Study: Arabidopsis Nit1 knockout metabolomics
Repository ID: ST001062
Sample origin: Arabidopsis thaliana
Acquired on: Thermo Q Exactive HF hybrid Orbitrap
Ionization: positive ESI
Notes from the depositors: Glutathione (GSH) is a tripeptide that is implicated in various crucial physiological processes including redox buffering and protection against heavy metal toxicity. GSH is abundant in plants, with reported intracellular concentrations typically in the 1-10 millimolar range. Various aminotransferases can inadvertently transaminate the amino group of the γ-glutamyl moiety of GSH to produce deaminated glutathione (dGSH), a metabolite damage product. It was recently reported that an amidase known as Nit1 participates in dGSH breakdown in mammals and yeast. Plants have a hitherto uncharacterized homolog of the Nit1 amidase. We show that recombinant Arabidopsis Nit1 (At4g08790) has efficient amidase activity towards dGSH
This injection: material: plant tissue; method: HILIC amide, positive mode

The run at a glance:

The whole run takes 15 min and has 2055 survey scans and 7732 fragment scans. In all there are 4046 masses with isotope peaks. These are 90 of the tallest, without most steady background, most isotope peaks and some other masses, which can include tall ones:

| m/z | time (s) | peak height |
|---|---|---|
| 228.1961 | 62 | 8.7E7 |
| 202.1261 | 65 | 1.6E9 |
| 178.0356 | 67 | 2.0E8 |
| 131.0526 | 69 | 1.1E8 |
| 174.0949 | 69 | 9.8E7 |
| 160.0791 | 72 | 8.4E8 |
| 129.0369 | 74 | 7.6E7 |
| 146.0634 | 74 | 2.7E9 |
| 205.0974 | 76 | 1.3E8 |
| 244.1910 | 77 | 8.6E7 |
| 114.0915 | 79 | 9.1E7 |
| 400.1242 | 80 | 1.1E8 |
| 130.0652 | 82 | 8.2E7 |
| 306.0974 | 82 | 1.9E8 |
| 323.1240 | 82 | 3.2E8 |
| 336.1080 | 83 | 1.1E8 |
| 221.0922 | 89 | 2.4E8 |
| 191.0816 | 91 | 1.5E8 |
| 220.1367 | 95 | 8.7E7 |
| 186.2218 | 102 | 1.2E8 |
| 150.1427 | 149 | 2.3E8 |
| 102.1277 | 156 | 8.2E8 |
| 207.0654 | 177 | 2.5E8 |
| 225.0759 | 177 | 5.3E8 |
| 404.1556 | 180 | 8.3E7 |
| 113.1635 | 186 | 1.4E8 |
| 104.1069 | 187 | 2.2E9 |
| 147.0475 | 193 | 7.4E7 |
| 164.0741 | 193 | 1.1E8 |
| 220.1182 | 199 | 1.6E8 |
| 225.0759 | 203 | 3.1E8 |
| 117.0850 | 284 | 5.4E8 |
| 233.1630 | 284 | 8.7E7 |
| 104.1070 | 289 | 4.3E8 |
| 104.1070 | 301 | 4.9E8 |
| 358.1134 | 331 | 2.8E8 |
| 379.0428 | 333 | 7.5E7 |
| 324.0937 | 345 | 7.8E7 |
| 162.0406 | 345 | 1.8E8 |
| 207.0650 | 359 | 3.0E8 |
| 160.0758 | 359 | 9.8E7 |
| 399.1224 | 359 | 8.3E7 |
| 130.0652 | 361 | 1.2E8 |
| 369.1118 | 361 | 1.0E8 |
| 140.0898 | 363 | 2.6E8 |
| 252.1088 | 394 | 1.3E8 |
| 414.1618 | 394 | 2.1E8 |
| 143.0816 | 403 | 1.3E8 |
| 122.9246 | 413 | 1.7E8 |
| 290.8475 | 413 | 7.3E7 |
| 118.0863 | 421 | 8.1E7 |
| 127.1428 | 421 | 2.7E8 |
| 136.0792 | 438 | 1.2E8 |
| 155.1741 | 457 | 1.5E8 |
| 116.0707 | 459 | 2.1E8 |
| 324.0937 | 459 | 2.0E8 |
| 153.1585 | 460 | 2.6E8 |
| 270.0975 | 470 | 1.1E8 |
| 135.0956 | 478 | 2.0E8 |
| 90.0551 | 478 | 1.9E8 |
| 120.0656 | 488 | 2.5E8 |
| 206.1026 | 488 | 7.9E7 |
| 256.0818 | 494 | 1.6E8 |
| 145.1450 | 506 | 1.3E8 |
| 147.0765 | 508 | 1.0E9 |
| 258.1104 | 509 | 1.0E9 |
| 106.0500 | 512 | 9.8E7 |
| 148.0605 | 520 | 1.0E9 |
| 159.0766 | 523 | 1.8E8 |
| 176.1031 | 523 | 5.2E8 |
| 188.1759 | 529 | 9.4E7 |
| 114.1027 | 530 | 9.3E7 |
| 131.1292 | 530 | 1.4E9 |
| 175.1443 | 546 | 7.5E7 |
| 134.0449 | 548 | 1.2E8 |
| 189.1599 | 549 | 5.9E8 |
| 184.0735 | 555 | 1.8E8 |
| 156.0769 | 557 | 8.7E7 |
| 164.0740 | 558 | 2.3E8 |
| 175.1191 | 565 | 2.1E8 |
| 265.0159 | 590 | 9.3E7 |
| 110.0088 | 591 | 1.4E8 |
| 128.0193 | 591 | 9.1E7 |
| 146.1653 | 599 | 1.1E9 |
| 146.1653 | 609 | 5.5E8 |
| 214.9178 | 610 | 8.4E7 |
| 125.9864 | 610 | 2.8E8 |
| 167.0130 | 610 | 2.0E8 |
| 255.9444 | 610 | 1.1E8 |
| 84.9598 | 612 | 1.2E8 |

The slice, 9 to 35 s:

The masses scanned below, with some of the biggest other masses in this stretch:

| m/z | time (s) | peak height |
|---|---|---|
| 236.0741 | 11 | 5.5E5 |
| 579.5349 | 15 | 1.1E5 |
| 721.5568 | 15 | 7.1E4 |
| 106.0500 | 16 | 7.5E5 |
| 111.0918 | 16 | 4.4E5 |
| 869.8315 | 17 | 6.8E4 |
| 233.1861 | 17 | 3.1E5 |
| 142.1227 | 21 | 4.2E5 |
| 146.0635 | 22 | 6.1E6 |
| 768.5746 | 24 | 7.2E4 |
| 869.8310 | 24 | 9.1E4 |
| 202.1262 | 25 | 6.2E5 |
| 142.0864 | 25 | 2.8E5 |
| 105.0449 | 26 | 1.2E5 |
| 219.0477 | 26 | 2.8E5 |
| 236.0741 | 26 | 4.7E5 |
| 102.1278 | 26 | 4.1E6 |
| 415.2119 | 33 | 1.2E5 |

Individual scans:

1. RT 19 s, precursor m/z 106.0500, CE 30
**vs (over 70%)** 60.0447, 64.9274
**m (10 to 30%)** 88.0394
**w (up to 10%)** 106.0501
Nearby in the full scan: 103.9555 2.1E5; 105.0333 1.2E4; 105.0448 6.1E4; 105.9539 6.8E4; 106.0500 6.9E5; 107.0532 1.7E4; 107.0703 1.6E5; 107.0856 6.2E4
C3H8NO3+; most likely C3H7NO3 as [M+H]+. No structure assigned. Likely class: Carboxylic acids and derivatives.
Structure candidates for C3H7NO3 [M+H]+, most likely first:
SERINE, NC(CO)C(=O)O 0.41
something else 0.59
Peaks:
106.0501 C3H8NO3+ (precursor)
88.0394 C3H6NO2+
60.0447 C2H6NO+

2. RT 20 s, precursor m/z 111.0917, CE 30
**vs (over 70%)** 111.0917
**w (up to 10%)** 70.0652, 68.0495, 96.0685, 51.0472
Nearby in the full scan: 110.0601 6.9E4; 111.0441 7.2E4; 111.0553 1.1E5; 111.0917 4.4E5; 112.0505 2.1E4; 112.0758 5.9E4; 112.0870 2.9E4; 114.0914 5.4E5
Composition C6H11N2+; not identified further.
Peaks:
111.0917 C6H11N2+ (precursor)
70.0652 C4H8N+
68.0495 C4H6N+

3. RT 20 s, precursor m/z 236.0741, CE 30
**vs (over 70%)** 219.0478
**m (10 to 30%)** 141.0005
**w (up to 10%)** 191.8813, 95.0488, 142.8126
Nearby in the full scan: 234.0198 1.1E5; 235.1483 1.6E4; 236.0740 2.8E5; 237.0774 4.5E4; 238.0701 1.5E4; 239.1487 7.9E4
Best structure, with high confidence: Diphenylsulfone, O=S(=O)(c1ccccc1)c1ccccc1 (C12H10O2S, [M+NH4]+). Likely class: Benzene and substituted derivatives.
Structure candidates for C12H10O2S [M+NH4]+, most likely first:
Diphenylsulfone, O=S(=O)(c1ccccc1)c1ccccc1 0.95
something else 0.05
Peaks:
219.0478 C12H11O2S+
141.0005 C6H5O2S+ (*S(=O)(=O)c1ccccc1)
95.0488 C6H7O+

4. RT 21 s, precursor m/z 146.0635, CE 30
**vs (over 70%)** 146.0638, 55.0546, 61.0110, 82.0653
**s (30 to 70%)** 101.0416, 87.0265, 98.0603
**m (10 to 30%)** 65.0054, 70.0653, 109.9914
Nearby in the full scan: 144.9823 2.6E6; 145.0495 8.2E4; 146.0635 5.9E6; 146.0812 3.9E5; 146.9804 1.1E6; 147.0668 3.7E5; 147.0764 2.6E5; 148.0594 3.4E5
Composition C6H12NOS+; not identified further. Likely class: Sulfoxides.
Peaks:
146.0638 C6H12NOS+ (precursor)
101.0416 C5H9S+
98.0603 C5H8NO+
87.0265 C4H7S+
82.0653 C5H8N+
70.0653 C4H8N+
65.0054 CH5OS+
61.0110 C2H5S+
55.0546 C4H7+

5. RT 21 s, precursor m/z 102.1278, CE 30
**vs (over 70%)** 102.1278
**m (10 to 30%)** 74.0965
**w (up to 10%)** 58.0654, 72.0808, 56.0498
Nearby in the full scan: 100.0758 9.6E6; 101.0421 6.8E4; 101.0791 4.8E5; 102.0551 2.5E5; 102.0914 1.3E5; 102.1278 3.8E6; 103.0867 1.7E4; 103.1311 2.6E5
C6H16N+; most likely C6H15N as [M+H]+. No structure assigned. Likely class: Organonitrogen compounds.
Structure candidates for C6H15N [M+H]+, most likely first:
Triethylamine, CCN(CC)CC 0.45
something else 0.55
Peaks:
102.1278 C6H16N+ (precursor)
74.0965 C4H12N+
72.0808 C4H10N+
58.0654 C3H8N+

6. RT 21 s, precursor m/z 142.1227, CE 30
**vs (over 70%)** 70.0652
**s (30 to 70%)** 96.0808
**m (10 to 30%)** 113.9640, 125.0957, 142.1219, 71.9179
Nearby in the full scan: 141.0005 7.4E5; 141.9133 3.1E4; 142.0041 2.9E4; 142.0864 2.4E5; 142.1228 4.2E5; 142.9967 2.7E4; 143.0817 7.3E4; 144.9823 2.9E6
Composition C8H16NO+; not identified further.
Peaks:
142.1219 C8H16NO+ (precursor)
125.0957 C8H13O+
96.0808 C6H10N+
70.0652 C4H8N+

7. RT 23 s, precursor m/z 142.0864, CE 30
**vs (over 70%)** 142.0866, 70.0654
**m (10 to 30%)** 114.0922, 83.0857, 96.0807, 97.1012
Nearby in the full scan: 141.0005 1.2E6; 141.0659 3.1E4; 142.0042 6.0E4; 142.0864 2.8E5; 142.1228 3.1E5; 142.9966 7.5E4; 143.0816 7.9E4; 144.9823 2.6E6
Composition C7H12NO2+; not identified further.
Peaks:
142.0866 C7H12NO2+ (precursor)
114.0922 C6H12NO+
96.0807 C6H10N+
83.0857 C6H11+
70.0654 C4H8N+

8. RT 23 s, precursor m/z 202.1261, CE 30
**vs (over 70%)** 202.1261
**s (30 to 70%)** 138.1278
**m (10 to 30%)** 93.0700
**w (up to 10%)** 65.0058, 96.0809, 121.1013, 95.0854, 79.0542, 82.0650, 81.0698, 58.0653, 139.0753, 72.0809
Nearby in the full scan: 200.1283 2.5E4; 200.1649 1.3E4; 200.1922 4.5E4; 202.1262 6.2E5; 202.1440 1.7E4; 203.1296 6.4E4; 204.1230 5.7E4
C10H19NOS, seen as [M+H]+. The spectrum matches 9-methanesulfinylnonanenitrile, CS(=O)CCCCCCCCC#N (MSI level 2).
Peaks:
202.1261 C10H20NOS+ (precursor)
138.1278 C9H16N+ (*CCCCCCCCC#N)
121.1013 C9H13+
96.0809 C6H10N+ (*CCCCCC#N)
95.0854 C7H11+
93.0700 C7H9+
82.0650 C5H8N+ (*CCCCC#N)
81.0698 C6H9+
79.0542 C6H7+

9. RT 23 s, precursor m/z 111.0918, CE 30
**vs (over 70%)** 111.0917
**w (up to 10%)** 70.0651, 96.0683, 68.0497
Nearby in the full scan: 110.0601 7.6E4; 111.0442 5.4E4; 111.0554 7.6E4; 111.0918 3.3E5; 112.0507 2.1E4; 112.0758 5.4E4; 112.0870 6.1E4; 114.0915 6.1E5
Composition C6H11N2+; not identified further.
Peaks:
111.0917 C6H11N2+ (precursor)
70.0651 C4H8N+
68.0497 C4H6N+

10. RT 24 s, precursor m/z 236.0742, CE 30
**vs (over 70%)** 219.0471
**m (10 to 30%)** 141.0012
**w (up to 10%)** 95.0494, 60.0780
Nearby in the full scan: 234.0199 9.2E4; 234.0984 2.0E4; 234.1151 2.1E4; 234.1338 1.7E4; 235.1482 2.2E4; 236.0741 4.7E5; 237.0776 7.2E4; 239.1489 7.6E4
Best structure, with high confidence: Diphenylsulfone, O=S(=O)(c1ccccc1)c1ccccc1 (C12H10O2S, [M+NH4]+). Likely class: Benzene and substituted derivatives.
Structure candidates for C12H10O2S [M+NH4]+, most likely first:
Diphenylsulfone, O=S(=O)(c1ccccc1)c1ccccc1 0.95
something else 0.05
Peaks:
219.0471 C12H11O2S+
141.0012 C6H5O2S+ (*S(=O)(=O)c1ccccc1)
95.0494 C6H7O+

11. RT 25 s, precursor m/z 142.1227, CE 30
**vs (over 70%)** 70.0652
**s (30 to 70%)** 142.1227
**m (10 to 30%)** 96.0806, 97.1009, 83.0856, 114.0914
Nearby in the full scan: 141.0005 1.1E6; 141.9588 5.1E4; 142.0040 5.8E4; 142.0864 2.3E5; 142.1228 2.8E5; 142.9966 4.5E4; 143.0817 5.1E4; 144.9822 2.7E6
Composition C8H16NO+; not identified further.
Structure candidates for C8H17NO2 [M+H-H2O]+, most likely first:
Pregabalin, CC(C)CC(CN)CC(=O)O 0.18
something else 0.82
Peaks:
142.1227 C8H16NO+ (precursor)
114.0914 C6H12NO+
97.1009 C7H13+
96.0806 C6H10N+
83.0856 C6H11+
70.0652 C4H8N+

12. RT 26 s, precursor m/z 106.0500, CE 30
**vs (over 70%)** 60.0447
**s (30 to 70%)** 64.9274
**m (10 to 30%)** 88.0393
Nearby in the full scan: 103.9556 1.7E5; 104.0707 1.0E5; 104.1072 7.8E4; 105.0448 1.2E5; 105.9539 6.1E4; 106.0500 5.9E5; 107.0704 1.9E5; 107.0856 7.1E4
C3H8NO3+; most likely C3H7NO3 as [M+H]+. No structure assigned. Likely class: Carboxylic acids and derivatives.
Structure candidates for C3H7NO3 [M+H]+, most likely first:
SERINE, NC(CO)C(=O)O 0.41
something else 0.59
Peaks:
88.0393 C3H6NO2+
60.0447 C2H6NO+

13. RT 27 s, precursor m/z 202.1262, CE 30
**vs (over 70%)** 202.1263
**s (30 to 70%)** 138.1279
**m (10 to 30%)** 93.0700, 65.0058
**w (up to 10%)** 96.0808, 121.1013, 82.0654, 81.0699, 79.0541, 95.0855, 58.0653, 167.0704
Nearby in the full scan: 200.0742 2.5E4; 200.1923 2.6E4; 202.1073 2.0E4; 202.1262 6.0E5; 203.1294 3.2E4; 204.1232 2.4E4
Putatively 9-methanesulfinylnonanenitrile (C10H19NOS, [M+H]+): CS(=O)CCCCCCCCC#N. Compound class: Organosulfur compounds > Sulfoxides.
Peaks:
202.1263 C10H20NOS+ (precursor)
138.1279 C9H16N+ (*CCCCCCCCC#N)
121.1013 C9H13+
96.0808 C6H10N+ (*CCCCCC#N)
95.0855 C7H11+
93.0700 C7H9+
82.0654 C5H8N+ (*CCCCC#N)
81.0699 C6H9+
79.0541 C6H7+

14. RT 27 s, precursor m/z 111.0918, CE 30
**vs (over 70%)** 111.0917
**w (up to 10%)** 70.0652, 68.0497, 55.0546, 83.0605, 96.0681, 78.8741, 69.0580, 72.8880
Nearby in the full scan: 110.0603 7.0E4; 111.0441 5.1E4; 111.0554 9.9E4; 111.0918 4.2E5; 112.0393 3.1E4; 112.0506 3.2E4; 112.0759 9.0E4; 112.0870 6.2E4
Composition C6H11N2+; not identified further.
Peaks:
111.0917 C6H11N2+ (precursor)
83.0605 C4H7N2+
70.0652 C4H8N+
68.0497 C4H6N+
55.0546 C4H7+

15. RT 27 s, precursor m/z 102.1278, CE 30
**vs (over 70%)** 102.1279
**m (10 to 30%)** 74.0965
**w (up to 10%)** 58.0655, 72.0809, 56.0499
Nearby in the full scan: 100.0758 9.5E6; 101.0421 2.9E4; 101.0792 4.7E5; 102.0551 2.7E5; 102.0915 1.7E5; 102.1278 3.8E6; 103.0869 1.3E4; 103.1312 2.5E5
C6H16N+; most likely C6H15N as [M+H]+. No structure assigned. Likely class: Organonitrogen compounds.
Structure candidates for C6H15N [M+H]+, most likely first:
Triethylamine, CCN(CC)CC 0.45
something else 0.55
Peaks:
102.1279 C6H16N+ (precursor)
74.0965 C4H12N+
72.0809 C4H10N+
58.0655 C3H8N+

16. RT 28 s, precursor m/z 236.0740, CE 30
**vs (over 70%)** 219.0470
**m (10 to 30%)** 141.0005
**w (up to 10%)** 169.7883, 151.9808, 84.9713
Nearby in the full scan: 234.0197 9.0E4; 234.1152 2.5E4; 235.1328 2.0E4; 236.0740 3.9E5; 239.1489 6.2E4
Composition C12H14NO2S+; not identified further.
Peaks:
219.0470 C12H11O2S+
141.0005 C6H5O2S+

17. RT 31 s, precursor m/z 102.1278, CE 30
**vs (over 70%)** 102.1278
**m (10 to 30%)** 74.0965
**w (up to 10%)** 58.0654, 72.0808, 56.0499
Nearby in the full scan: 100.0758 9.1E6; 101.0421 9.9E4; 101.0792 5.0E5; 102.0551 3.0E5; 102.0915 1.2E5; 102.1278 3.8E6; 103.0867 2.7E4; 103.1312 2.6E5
C6H16N+; most likely C6H15N as [M+H]+. No structure assigned.
Structure candidates for C6H15N [M+H]+, most likely first:
Triethylamine, CCN(CC)CC 0.45
something else 0.55
Peaks:
102.1278 C6H16N+ (precursor)
74.0965 C4H12N+
72.0808 C4H10N+
58.0654 C3H8N+

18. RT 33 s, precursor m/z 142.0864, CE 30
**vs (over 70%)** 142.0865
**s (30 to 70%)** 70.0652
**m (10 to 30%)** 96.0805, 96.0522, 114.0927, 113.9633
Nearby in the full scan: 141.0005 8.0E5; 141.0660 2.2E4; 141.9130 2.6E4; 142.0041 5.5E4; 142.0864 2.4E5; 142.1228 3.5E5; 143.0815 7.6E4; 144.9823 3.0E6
Composition C7H12NO2+; not identified further.
Peaks:
142.0865 C7H12NO2+ (precursor)
96.0805 C6H10N+
70.0652 C4H8N+

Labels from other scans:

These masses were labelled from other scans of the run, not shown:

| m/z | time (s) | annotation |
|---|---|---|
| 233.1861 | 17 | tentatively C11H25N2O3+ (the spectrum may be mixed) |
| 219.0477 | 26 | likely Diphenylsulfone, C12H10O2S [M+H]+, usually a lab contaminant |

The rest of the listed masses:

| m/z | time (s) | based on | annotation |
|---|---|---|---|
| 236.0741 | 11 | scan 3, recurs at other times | Diphenylsulfone, C12H10O2S [M+NH4]+, usually a lab contaminant (perhaps background, or a peak's tail) |
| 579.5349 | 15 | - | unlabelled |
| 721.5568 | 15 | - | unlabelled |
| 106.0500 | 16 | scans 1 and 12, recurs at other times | probably C3H7NO3 [M+H]+ (perhaps background, or a peak's tail) |
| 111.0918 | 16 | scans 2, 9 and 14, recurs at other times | C6H11N2+ (perhaps background, or a peak's tail) |
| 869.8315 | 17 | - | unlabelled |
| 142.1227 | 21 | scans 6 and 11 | C8H16NO+ |
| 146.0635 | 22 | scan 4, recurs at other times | C6H12NOS+ (perhaps background, or a peak's tail) |
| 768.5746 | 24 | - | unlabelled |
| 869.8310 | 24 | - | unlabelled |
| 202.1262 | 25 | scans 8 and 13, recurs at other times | putatively 9-methanesulfinylnonanenitrile, C10H19NOS [M+H]+ (perhaps background, or a peak's tail) |
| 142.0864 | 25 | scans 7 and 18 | C7H12NO2+ |
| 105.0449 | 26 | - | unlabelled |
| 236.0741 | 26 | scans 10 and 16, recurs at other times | Diphenylsulfone, C12H10O2S [M+NH4]+, usually a lab contaminant (perhaps background, or a peak's tail) |
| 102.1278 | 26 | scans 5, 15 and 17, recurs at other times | probably C6H15N [M+H]+ (perhaps background, or a peak's tail) |
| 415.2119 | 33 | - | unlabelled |